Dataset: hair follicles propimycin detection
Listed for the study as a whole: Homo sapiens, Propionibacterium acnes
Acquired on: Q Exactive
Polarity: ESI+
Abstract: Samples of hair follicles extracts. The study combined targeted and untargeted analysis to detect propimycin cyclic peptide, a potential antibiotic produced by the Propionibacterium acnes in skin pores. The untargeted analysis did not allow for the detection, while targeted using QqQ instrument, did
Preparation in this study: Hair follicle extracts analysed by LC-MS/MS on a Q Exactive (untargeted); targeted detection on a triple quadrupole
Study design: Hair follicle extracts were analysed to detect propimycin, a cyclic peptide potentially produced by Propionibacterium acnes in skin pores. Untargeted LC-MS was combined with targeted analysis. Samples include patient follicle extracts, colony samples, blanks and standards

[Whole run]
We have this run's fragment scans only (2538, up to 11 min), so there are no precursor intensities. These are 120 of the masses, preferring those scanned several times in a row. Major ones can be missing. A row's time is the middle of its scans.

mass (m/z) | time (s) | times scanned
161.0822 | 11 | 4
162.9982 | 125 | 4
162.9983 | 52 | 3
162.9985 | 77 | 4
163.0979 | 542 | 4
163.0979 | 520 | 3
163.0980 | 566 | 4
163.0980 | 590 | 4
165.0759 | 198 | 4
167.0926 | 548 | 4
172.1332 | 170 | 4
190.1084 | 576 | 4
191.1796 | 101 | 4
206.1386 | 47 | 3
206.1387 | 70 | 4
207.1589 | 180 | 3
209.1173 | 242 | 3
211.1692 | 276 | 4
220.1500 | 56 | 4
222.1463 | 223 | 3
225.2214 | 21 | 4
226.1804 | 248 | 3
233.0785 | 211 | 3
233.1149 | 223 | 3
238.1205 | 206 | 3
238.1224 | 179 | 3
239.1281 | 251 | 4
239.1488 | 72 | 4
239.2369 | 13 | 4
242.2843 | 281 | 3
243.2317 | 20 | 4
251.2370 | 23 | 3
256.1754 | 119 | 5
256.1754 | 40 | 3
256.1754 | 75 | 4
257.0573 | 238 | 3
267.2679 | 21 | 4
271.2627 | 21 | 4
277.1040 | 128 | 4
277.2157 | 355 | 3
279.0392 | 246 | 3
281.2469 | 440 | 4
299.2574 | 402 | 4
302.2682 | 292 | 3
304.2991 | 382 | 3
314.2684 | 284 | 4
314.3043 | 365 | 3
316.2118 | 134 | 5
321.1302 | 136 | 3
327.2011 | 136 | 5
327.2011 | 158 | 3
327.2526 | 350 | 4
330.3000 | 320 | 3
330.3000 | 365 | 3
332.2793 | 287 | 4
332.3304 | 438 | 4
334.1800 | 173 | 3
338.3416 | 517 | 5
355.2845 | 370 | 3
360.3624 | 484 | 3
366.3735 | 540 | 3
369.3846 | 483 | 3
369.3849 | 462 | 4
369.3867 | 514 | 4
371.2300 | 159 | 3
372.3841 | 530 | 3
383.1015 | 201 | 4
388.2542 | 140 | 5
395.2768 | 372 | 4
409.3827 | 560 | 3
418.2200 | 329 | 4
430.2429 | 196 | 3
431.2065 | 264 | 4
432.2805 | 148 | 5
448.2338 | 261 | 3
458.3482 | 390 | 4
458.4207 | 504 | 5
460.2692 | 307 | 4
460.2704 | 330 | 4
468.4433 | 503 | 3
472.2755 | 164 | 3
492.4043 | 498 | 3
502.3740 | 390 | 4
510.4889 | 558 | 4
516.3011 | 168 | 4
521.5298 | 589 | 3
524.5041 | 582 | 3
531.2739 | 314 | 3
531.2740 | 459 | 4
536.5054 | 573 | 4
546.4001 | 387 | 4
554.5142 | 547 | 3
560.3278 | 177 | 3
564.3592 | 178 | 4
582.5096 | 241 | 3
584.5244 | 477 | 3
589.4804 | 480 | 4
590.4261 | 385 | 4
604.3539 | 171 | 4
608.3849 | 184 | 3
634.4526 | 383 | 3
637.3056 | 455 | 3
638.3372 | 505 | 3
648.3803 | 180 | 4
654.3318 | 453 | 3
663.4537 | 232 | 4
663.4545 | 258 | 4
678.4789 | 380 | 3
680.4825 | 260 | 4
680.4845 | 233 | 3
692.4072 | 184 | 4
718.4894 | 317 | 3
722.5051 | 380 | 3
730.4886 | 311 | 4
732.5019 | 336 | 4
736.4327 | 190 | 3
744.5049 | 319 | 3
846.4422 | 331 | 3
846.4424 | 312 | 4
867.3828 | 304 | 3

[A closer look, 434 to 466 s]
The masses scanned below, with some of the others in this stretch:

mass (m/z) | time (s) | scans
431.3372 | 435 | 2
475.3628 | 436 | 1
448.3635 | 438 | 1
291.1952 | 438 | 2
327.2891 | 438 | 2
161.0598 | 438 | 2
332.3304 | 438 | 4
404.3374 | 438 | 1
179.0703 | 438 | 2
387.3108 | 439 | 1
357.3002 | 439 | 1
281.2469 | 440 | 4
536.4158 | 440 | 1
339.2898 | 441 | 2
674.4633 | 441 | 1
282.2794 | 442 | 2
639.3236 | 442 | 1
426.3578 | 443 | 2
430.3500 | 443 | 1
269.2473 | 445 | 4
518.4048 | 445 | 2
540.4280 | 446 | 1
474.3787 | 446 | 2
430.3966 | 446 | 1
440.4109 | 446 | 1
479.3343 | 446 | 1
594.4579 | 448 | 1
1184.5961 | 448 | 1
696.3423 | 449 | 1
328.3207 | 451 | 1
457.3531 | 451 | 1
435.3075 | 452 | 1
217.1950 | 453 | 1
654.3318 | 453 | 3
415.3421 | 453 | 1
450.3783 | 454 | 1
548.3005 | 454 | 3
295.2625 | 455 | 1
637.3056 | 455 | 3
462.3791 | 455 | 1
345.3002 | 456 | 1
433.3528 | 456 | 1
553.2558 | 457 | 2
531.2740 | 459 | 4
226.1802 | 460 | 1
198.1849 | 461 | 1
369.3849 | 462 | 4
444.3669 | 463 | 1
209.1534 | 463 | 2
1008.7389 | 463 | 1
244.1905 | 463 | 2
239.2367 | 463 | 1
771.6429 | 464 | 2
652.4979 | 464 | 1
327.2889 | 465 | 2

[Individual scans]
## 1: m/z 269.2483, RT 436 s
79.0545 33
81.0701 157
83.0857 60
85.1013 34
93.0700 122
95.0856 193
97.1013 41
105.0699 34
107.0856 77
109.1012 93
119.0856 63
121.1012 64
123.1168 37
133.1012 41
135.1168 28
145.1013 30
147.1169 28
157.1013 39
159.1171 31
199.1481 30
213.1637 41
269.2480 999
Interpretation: Ion formula C17H33O2+; adduct and structure open.
Annotated peaks:
79.0545 = C6H7+
81.0701 = C6H9+
83.0857 = C6H11+
85.1013 = C6H13+
93.0700 = C7H9+
95.0856 = C7H11+
97.1013 = C7H13+
105.0699 = C8H9+
107.0856 = C8H11+
109.1012 = C8H13+
119.0856 = C9H11+
133.1012 = C10H13+
147.1169 = C11H15+
269.2480 = precursor

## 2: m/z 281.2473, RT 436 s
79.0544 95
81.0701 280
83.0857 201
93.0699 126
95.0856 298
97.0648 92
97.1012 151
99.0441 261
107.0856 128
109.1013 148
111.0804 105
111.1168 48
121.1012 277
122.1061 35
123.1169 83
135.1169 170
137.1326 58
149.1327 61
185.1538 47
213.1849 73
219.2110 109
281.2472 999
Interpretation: Ion formula C18H33O2+; adduct and structure open.
Annotated peaks:
79.0544 = C6H7+
81.0701 = C6H9+
83.0857 = C6H11+
93.0699 = C7H9+
95.0856 = C7H11+
97.0648 = C6H9O+
97.1012 = C7H13+
99.0441 = C5H7O2+
107.0856 = C8H11+
109.1013 = C8H13+
111.0804 = C7H11O+
111.1168 = C8H15+
137.1326 = C10H17+
149.1327 = C11H17+
185.1538 = C11H21O2+ (loss of C7H12)
213.1849 = C13H25O2+ (loss of C5H8)
219.2110 = C16H27+ (loss of C2H6O2)
281.2472 = precursor

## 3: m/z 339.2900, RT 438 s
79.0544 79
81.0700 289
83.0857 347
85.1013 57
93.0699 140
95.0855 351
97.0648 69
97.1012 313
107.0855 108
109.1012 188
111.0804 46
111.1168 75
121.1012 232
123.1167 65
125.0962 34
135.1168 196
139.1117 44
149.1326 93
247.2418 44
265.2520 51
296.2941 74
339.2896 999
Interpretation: Ion formula C21H39O3+; adduct and structure open. Likely class: Glycerolipids.
Annotated peaks:
79.0544 = C6H7+
81.0700 = C6H9+
83.0857 = C6H11+
85.1013 = C6H13+
93.0699 = C7H9+
95.0855 = C7H11+
97.0648 = C6H9O+
97.1012 = C7H13+
107.0855 = C8H11+
109.1012 = C8H13+
111.0804 = C7H11O+
111.1168 = C8H15+
125.0962 = C8H13O+
139.1117 = C9H15O+
149.1326 = C11H17+
247.2418 = C18H31+ (loss of C3H8O3)
265.2520 = C18H33O+ (loss of C3H6O2)
339.2896 = precursor

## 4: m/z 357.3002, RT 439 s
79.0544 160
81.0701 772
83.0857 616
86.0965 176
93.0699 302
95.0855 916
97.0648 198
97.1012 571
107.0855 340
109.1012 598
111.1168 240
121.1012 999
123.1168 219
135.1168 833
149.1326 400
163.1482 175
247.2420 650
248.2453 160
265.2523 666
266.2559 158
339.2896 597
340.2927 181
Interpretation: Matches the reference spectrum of MG 18:1: C21H40O4, ion [M+H]+. Double-bond position and branching are not determined.
Annotated peaks:
81.0701 = C6H9+
83.0857 = C6H11+
93.0699 = C7H9+
95.0855 = C7H11+
97.0648 = C6H9O+
97.1012 = C7H13+
107.0855 = C8H11+
109.1012 = C8H13+
111.1168 = C8H15+
149.1326 = C11H17+
163.1482 = C12H19+
247.2420 = C18H31+
265.2523 = C18H33O+ (loss of C3H8O3)
339.2896 = C21H39O3+ (loss of H2O)

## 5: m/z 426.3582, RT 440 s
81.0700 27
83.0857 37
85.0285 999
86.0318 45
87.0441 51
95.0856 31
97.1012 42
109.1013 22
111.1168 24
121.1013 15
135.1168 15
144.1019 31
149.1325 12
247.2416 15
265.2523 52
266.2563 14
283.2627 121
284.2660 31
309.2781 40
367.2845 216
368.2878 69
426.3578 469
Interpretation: CAR 18:1, C25H47NO4, [M+H]+; acylcarnitine by its class-specific fragments.
Annotated peaks:
85.0285 = C4H5O2+
87.0441 = C4H7O2+
97.1012 = C7H13+
265.2523 = C18H33O+
283.2627 = C18H35O2+
309.2781 = C20H37O2+
367.2845 = C22H39O4+ (loss of C3H9N)
426.3578 = precursor

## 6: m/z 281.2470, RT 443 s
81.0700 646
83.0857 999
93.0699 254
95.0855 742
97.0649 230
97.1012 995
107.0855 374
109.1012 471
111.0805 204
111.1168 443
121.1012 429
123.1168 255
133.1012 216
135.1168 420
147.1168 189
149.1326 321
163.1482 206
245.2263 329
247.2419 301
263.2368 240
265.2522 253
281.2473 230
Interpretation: Ion formula C18H33O2+; adduct and structure open. Likely class: Fatty Acyls.
Annotated peaks:
81.0700 = C6H9+
83.0857 = C6H11+
93.0699 = C7H9+
95.0855 = C7H11+
97.0649 = C6H9O+
97.1012 = C7H13+
107.0855 = C8H11+
109.1012 = C8H13+
111.0805 = C7H11O+
111.1168 = C8H15+
133.1012 = C10H13+
147.1168 = C11H15+
149.1326 = C11H17+
163.1482 = C12H19+
245.2263 = C18H29+ (loss of 2 H2O)
263.2368 = C18H31O+ (loss of H2O)
281.2473 = precursor

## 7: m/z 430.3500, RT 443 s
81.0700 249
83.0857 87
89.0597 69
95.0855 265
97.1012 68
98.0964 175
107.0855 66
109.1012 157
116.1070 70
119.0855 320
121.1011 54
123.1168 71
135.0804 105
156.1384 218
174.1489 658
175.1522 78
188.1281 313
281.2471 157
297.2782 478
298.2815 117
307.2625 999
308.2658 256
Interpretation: Tentative composition C22H49NNaO5+. Another ion of the same compound would help confirm this.
Annotated peaks:
81.0700 = C6H9+
83.0857 = C6H11+
95.0855 = C7H11+
97.1012 = C7H13+
98.0964 = C6H12N+
107.0855 = C8H11+
109.1012 = C8H13+
116.1070 = C6H14NO+
119.0855 = C9H11+
135.0804 = C9H11O+
156.1384 = C9H18NO+
174.1489 = C9H20NO2+
188.1281 = C9H18NO3+
297.2782 = C19H37O2+
307.2625 = C20H35O2+

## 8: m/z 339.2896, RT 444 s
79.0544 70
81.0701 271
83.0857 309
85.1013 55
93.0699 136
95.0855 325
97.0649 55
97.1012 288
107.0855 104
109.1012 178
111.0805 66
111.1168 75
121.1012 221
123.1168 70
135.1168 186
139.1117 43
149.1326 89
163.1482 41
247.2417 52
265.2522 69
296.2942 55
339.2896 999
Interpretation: Comes out with scan 4, and together they fit one molecule, C21H40O4, as [M+H]+ there and [M+H-H2O]+ here. That would make the ion C21H39O3+.
Annotated peaks:
79.0544 = C6H7+
81.0701 = C6H9+
83.0857 = C6H11+
85.1013 = C6H13+
93.0699 = C7H9+
95.0855 = C7H11+
97.0649 = C6H9O+
97.1012 = C7H13+
107.0855 = C8H11+
109.1012 = C8H13+
111.0805 = C7H11O+
111.1168 = C8H15+
139.1117 = C9H15O+
149.1326 = C11H17+
163.1482 = C12H19+
247.2417 = C18H31+ (loss of C3H8O3)
265.2522 = C18H33O+ (loss of C3H6O2)
339.2896 = precursor

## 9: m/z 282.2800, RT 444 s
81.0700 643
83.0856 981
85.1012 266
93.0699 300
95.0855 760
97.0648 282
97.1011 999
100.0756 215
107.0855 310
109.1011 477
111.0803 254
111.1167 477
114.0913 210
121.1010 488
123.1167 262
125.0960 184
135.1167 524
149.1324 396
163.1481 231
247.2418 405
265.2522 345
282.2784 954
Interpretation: Tentative: FA 18:1 amide (C18H35NO, [M+H]+). Compound class: fatty acid amide.
Annotated peaks:
81.0700 = C6H9+
83.0856 = C6H11+
85.1012 = C6H13+
93.0699 = C7H9+
95.0855 = C7H11+
97.1011 = C7H13+
100.0756 = C5H10NO+
107.0855 = C8H11+
109.1011 = C8H13+
111.1167 = C8H15+
114.0913 = C6H12NO+
125.0960 = C8H13O+
149.1324 = C11H17+
247.2418 = C18H31+ (loss of H2O + NH3)
265.2522 = C18H33O+ (loss of NH3)
282.2784 = precursor

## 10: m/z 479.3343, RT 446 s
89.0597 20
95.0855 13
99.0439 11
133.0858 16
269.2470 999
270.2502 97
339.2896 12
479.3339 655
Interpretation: Likely formula C26H48O6 ([M+Na]+, ion C26H48NaO6+). Likely class: Fatty Acyls. Another ion of the same compound would help confirm this.
Annotated peaks:
269.2470 = C17H33O2+
479.3339 = precursor

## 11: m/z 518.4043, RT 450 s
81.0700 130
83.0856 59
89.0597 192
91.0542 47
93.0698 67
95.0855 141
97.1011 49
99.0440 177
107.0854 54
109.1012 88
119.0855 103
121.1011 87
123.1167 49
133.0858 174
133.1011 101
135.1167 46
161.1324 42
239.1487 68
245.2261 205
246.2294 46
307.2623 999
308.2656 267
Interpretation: Likely formula C28H52O7 ([M+NH4]+, ion C28H56NO7+).

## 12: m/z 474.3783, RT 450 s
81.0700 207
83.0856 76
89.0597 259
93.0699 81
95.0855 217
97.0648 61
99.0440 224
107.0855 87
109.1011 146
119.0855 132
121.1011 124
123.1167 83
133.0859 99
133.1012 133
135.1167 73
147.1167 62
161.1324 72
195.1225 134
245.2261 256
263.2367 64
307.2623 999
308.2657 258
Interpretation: Comes out with scan 10, and together they fit one molecule, C26H48O6, as [M+Na]+ there and [M+NH4]+ here. So this ion is probably C26H52NO6+.
Annotated peaks:
81.0700 = C6H9+
83.0856 = C6H11+
93.0699 = C7H9+
95.0855 = C7H11+
97.0648 = C6H9O+
99.0440 = C5H7O2+
107.0855 = C8H11+
109.1011 = C8H13+
119.0855 = C9H11+
133.1012 = C10H13+
147.1167 = C11H15+
161.1324 = C12H17+
195.1225 = C8H19O5+
245.2261 = C18H29+

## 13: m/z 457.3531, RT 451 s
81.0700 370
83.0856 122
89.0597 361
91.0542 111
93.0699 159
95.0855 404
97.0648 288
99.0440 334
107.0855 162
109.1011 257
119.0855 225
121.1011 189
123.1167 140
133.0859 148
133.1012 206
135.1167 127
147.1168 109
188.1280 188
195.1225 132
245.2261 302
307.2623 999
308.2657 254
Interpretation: Appears at about the same time as scan 10, and the two masses fit one molecule, C26H48O6, as [M+Na]+ there and [M+H]+ here. Without that clue: Candidate ion formulas, none certain: C26H49O6+ 0.67. Top candidate: [M+H]+ of C26H48O6. Under C26H49O6+: fragments: 307.2623 C20H35O2+, 245.2261 C18H29+, 195.1225 C8H19O5+, 147.1168 C11H15+, 133.1012 C10H13+, 119.0855 C9H11+, 109.1011 C8H13+, 107.0855 C8H11+, 99.0440 C5H7O2+, 97.0648 C6H9O+, 95.0855 C7H11+, 93.0699 C7H9+, 91.0542 C7H7+, 83.0856 C6H11+, 81.0700 C6H9+.

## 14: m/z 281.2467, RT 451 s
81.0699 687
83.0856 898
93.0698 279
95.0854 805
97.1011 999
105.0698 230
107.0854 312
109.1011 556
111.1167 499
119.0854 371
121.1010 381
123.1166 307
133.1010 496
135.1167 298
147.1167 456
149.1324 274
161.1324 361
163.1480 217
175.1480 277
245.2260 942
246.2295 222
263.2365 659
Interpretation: Ion formula C18H33O2+; adduct and structure open. Likely class: Fatty Acyls.
Annotated peaks:
81.0699 = C6H9+
83.0856 = C6H11+
93.0698 = C7H9+
95.0854 = C7H11+
97.1011 = C7H13+
105.0698 = C8H9+
107.0854 = C8H11+
109.1011 = C8H13+
111.1167 = C8H15+
119.0854 = C9H11+
133.1010 = C10H13+
147.1167 = C11H15+
149.1324 = C11H17+
163.1480 = C12H19+
245.2260 = C18H29+ (loss of 2 H2O)
263.2365 = C18H31O+ (loss of H2O)

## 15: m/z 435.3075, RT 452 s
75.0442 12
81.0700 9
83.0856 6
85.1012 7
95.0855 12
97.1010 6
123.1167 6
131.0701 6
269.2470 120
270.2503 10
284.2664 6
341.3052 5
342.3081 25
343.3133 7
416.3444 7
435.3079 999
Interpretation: Small ions: 97.1010 C7H13+, 95.0855 C7H11+, 85.1012 C6H13+, 81.0700 C6H9+, 75.0442 C3H7O2+. Candidate ion formulas, none certain: C24H44NaO5+ 0.31.

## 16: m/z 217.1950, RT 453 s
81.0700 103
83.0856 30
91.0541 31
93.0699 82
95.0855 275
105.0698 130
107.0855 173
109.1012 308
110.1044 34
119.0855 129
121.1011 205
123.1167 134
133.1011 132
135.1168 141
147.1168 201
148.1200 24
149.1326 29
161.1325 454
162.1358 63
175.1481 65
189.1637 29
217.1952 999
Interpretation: Ion formula C16H25+; adduct and structure open.
Annotated peaks:
81.0700 = C6H9+
83.0856 = C6H11+
91.0541 = C7H7+
93.0699 = C7H9+
95.0855 = C7H11+
105.0698 = C8H9+
107.0855 = C8H11+
109.1012 = C8H13+
119.0855 = C9H11+ (loss of C7H14)
133.1011 = C10H13+ (loss of C6H12)
147.1168 = C11H15+ (loss of C5H10)
149.1326 = C11H17+ (loss of C5H8)
161.1325 = C12H17+ (loss of C4H8)
175.1481 = C13H19+ (loss of C3H6)
189.1637 = C14H21+ (loss of C2H4)
217.1952 = precursor

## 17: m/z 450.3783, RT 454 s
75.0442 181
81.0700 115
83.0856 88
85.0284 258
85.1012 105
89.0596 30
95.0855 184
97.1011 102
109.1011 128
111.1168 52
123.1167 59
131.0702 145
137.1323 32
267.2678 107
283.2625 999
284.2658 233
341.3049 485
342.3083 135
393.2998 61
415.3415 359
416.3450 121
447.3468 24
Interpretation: Likely formula C24H48O6 ([M+NH4]+, ion C24H52NO6+). Likely class: Glycerolipids.
Chance of each structure for C24H48O6 [M+NH4]+:
3-(2,3-Dihydroxypropoxy)-2-hydroxypropyl stearate, CCCCCCCCCCCCCCCCCC(=O)OCC(O)COCC(O)CO 0.20
CCCCCCCCCCCCCCCCCC(=O)OC(CO)COCC(O)CO 0.04
not listed 0.76
Annotated peaks:
75.0442 = C3H7O2+
81.0700 = C6H9+
83.0856 = C6H11+
85.0284 = C4H5O2+
85.1012 = C6H13+
95.0855 = C7H11+
97.1011 = C7H13+
109.1011 = C8H13+
111.1168 = C8H15+
131.0702 = C6H11O3+
341.3049 = C21H41O3+
415.3415 = C24H47O5+ (loss of H2O + NH3)

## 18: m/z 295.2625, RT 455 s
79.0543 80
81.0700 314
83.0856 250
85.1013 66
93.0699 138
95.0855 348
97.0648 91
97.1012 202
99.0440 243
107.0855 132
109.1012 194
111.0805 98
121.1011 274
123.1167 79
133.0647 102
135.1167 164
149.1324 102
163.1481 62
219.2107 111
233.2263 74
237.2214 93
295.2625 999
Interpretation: Ion formula C19H35O2+; adduct and structure open.
Chance of each structure for C19H36O3 [M+H-H2O]+:
3-hydroxypropyl (Z)-hexadec-9-enoate, CCCCCCC=CCCCCCCCC(=O)OCCCO 0.07
not listed 0.93
Annotated peaks:
79.0543 = C6H7+
81.0700 = C6H9+
83.0856 = C6H11+
85.1013 = C6H13+
93.0699 = C7H9+
95.0855 = C7H11+
97.0648 = C6H9O+
97.1012 = C7H13+
99.0440 = C5H7O2+
107.0855 = C8H11+
109.1012 = C8H13+
111.0805 = C7H11O+
149.1324 = C11H17+
163.1481 = C12H19+
219.2107 = C16H27+ (loss of C3H8O2)
233.2263 = C17H29+ (loss of C2H6O2)
237.2214 = C16H29O+ (loss of C3H6O)
295.2625 = precursor

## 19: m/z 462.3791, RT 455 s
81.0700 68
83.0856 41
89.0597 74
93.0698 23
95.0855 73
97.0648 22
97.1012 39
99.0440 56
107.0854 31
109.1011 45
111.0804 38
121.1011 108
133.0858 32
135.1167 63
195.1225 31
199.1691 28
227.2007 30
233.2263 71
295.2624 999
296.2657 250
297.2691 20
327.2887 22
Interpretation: Small ions: 95.0855 C7H11+, 89.0597 C4H9O2+, 81.0700 C6H9+. Candidate ion formulas, none certain: C25H52NO6+ 0.14.

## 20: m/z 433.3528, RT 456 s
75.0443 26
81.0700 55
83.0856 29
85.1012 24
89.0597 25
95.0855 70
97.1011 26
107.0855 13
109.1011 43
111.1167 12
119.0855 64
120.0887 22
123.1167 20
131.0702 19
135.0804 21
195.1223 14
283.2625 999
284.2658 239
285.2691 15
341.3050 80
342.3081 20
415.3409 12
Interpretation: Comes out with scan 17, and together they fit one molecule, C24H48O6, as [M+NH4]+ there and [M+H]+ here. [M+H]+ of C24H48O6; a weak lead is 2-[2-[2-(2-hydroxyethoxy)ethoxy]ethoxy]ethyl hexadecanoate, CCCCCCCCCCCCCCCC(=O)OCCOCCOCCOCCO or something close to it.
Annotated peaks:
81.0700 = C6H9+
95.0855 = C7H11+
109.1011 = C8H13+
119.0855 = C9H11+
283.2625 = C18H35O2+
341.3050 = C21H41O3+ (loss of C3H8O3)

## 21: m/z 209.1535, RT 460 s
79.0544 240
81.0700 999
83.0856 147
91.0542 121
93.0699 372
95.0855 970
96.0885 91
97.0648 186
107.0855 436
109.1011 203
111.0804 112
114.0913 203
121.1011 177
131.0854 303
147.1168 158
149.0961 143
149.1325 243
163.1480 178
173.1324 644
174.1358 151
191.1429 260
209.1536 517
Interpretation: Ion formula C13H21O2+; adduct and structure open.
Annotated peaks:
79.0544 = C6H7+
81.0700 = C6H9+
83.0856 = C6H11+
91.0542 = C7H7+
93.0699 = C7H9+
95.0855 = C7H11+
97.0648 = C6H9O+
107.0855 = C8H11+
109.1011 = C8H13+
111.0804 = C7H11O+ (loss of C6H10O)
131.0854 = C10H11+
147.1168 = C11H15+ (loss of C2H6O2)
149.0961 = C10H13O+ (loss of C3H8O)
149.1325 = C11H17+ (loss of C2H4O2)
163.1480 = C12H19+ (loss of CH2O2)
173.1324 = C13H17+ (loss of 2 H2O)
191.1429 = C13H19O+ (loss of H2O)
209.1536 = precursor

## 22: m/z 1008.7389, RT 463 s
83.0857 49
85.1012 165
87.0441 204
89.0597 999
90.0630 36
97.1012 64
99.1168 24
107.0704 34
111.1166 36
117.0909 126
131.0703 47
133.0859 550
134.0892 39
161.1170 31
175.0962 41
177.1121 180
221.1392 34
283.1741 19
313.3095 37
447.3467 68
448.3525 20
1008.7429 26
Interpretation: [M+NH4]+ of C50H102O18; a weak lead is CCCCCCCCCCCCCCCCOCCOCCOCCOCCOCCOCCOCCOCCOCCOCCOCCOCCOCCOCCOCCOCCOCCO or something close to it.
Annotated peaks:
83.0857 = C6H11+
85.1012 = C6H13+
87.0441 = C4H7O2+
89.0597 = C4H9O2+
97.1012 = C7H13+
117.0909 = C6H13O2+
131.0703 = C6H11O3+
133.0859 = C6H13O3+
175.0962 = C8H15O4+
177.1121 = C8H17O4+
447.3467 = C28H47O4+
1008.7429 = precursor

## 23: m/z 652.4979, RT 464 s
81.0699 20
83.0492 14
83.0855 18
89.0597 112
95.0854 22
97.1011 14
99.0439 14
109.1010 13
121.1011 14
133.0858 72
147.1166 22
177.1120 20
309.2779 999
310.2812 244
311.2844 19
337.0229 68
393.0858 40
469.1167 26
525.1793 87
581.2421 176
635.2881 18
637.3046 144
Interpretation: [M+NH4]+ of C34H66O10; a weak lead is CCCCCCCCC=CCCCCCCCC(=O)OCCOCCOCCOCCOCCOCCOCCOCCO or something close to it. Likely class: Fatty Acyls.
Annotated peaks:
309.2779 = C20H37O2+

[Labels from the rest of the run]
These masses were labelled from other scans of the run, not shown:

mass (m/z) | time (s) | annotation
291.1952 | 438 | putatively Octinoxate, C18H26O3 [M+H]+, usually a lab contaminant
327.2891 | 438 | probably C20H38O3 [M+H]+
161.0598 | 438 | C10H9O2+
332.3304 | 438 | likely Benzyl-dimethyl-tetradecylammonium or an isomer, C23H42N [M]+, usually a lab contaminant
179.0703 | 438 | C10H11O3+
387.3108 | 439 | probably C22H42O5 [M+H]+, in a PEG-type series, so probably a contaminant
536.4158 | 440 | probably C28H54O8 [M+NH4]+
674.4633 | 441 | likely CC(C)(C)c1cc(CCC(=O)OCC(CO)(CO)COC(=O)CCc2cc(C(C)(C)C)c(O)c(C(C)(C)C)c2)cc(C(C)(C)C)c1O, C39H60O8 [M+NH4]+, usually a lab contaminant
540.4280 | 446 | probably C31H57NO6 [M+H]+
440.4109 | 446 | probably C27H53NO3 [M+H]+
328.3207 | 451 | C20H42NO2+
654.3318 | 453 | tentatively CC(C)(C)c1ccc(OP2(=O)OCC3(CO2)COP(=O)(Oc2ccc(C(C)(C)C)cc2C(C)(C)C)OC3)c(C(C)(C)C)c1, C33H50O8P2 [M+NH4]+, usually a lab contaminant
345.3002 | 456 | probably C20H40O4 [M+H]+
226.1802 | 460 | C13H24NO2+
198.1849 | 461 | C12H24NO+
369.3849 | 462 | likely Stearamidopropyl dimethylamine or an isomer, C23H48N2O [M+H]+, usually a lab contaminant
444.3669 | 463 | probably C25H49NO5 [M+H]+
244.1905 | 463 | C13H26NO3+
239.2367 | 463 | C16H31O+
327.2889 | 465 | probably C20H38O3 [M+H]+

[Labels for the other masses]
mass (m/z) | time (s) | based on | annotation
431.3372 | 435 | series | likely an ethoxylated polymer, one of a series with steps of C2H4O
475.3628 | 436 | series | likely an ethoxylated polymer, one of a series with steps of C2H4O
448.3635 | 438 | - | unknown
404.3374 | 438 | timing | probably [M+NH4]+ of the molecule that gives 387.3108 (C22H42O5), in a PEG-type series, so probably a contaminant
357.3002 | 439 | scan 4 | putatively MG 18:1, C21H40O4 [M+H]+
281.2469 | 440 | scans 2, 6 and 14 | C18H33O2+
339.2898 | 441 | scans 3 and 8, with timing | probably [M+H-H2O]+ of the molecule that gives 357.3002 (putatively MG 18:1)
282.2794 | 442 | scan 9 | tentatively FA 18:1 amide or an isomer, C18H35NO [M+H]+, usually a lab contaminant
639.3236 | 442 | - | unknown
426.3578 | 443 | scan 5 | CAR 18:1, C25H47NO4 [M+H]+
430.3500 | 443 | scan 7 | tentatively C22H49NNaO5+
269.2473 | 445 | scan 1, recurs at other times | C17H33O2+ (perhaps background, or a peak's tail)
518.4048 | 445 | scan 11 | probably C28H52O7 [M+NH4]+
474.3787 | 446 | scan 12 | probably C26H48O6 [M+NH4]+
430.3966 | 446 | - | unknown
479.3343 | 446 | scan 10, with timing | probably [M+Na]+ of the molecule that gives 474.3787 (C26H48O6)
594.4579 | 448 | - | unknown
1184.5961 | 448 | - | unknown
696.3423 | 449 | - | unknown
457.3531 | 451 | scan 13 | unknown
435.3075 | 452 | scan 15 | unknown
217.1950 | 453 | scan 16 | C16H25+
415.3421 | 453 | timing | probably [M+H-H2O]+ of the molecule that gives 433.3528 (C24H48O6), usually a lab contaminant
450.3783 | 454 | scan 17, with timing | probably [M+NH4]+ of the molecule that gives 433.3528 (C24H48O6), usually a lab contaminant
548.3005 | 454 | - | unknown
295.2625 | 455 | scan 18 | C19H35O2+
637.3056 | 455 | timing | probably [M+H]+ of the molecule that gives 654.3318 (C33H50O8P2), usually a lab contaminant
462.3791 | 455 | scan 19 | unknown
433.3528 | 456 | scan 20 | tentatively 2-[2-[2-(2-hydroxyethoxy)ethoxy]ethoxy]ethyl hexadecanoate or an isomer, C24H48O6 [M+H]+, usually a lab contaminant
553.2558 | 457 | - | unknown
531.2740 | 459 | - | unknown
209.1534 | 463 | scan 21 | C13H21O2+
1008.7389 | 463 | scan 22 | tentatively CCCCCCCCCCCCCCCCOCCOCCOCCOCCOCCOCCOCCOCCOCCOCCOCCOCCOCCOCCOCCOCCOCCO or an isomer, C50H102O18 [M+NH4]+, usually a lab contaminant
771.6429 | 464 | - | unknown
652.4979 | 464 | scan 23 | tentatively CCCCCCCCC=CCCCCCCCC(=O)OCCOCCOCCOCCOCCOCCOCCOCCO or an isomer, C34H66O10 [M+NH4]+, usually a lab contaminant

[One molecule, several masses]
- At 439 s, 2 masses probably come from one molecule, C22H42O5, in a PEG-type series, so probably a contaminant: 387.3108 [M+H]+ and 404.3374 [M+NH4]+.
- At 439 s, 2 masses probably come from one molecule, putatively MG 18:1 (C21H40O4): 357.3002 [M+H]+ and 339.2898 [M+H-H2O]+.
- At 446 s, 2 masses probably come from one molecule, C26H48O6: 474.3787 [M+NH4]+ and 479.3343 [M+Na]+.
- At 453 s, 2 masses probably come from one molecule, tentatively CC(C)(C)c1ccc(OP2(=O)OCC3(CO2)COP(=O)(Oc2ccc(C(C)(C)C)cc2C(C)(C)C)OC3)c(C(C)(C)C)c1 (C33H50O8P2), usually a lab contaminant: 654.3318 [M+NH4]+ and 637.3056 [M+H]+.
- At 456 s, 3 masses probably come from one molecule, tentatively 2-[2-[2-(2-hydroxyethoxy)ethoxy]ethoxy]ethyl hexadecanoate or an isomer (C24H48O6), usually a lab contaminant: 433.3528 [M+H]+, 450.3783 [M+NH4]+ and 415.3421 [M+H-H2O]+.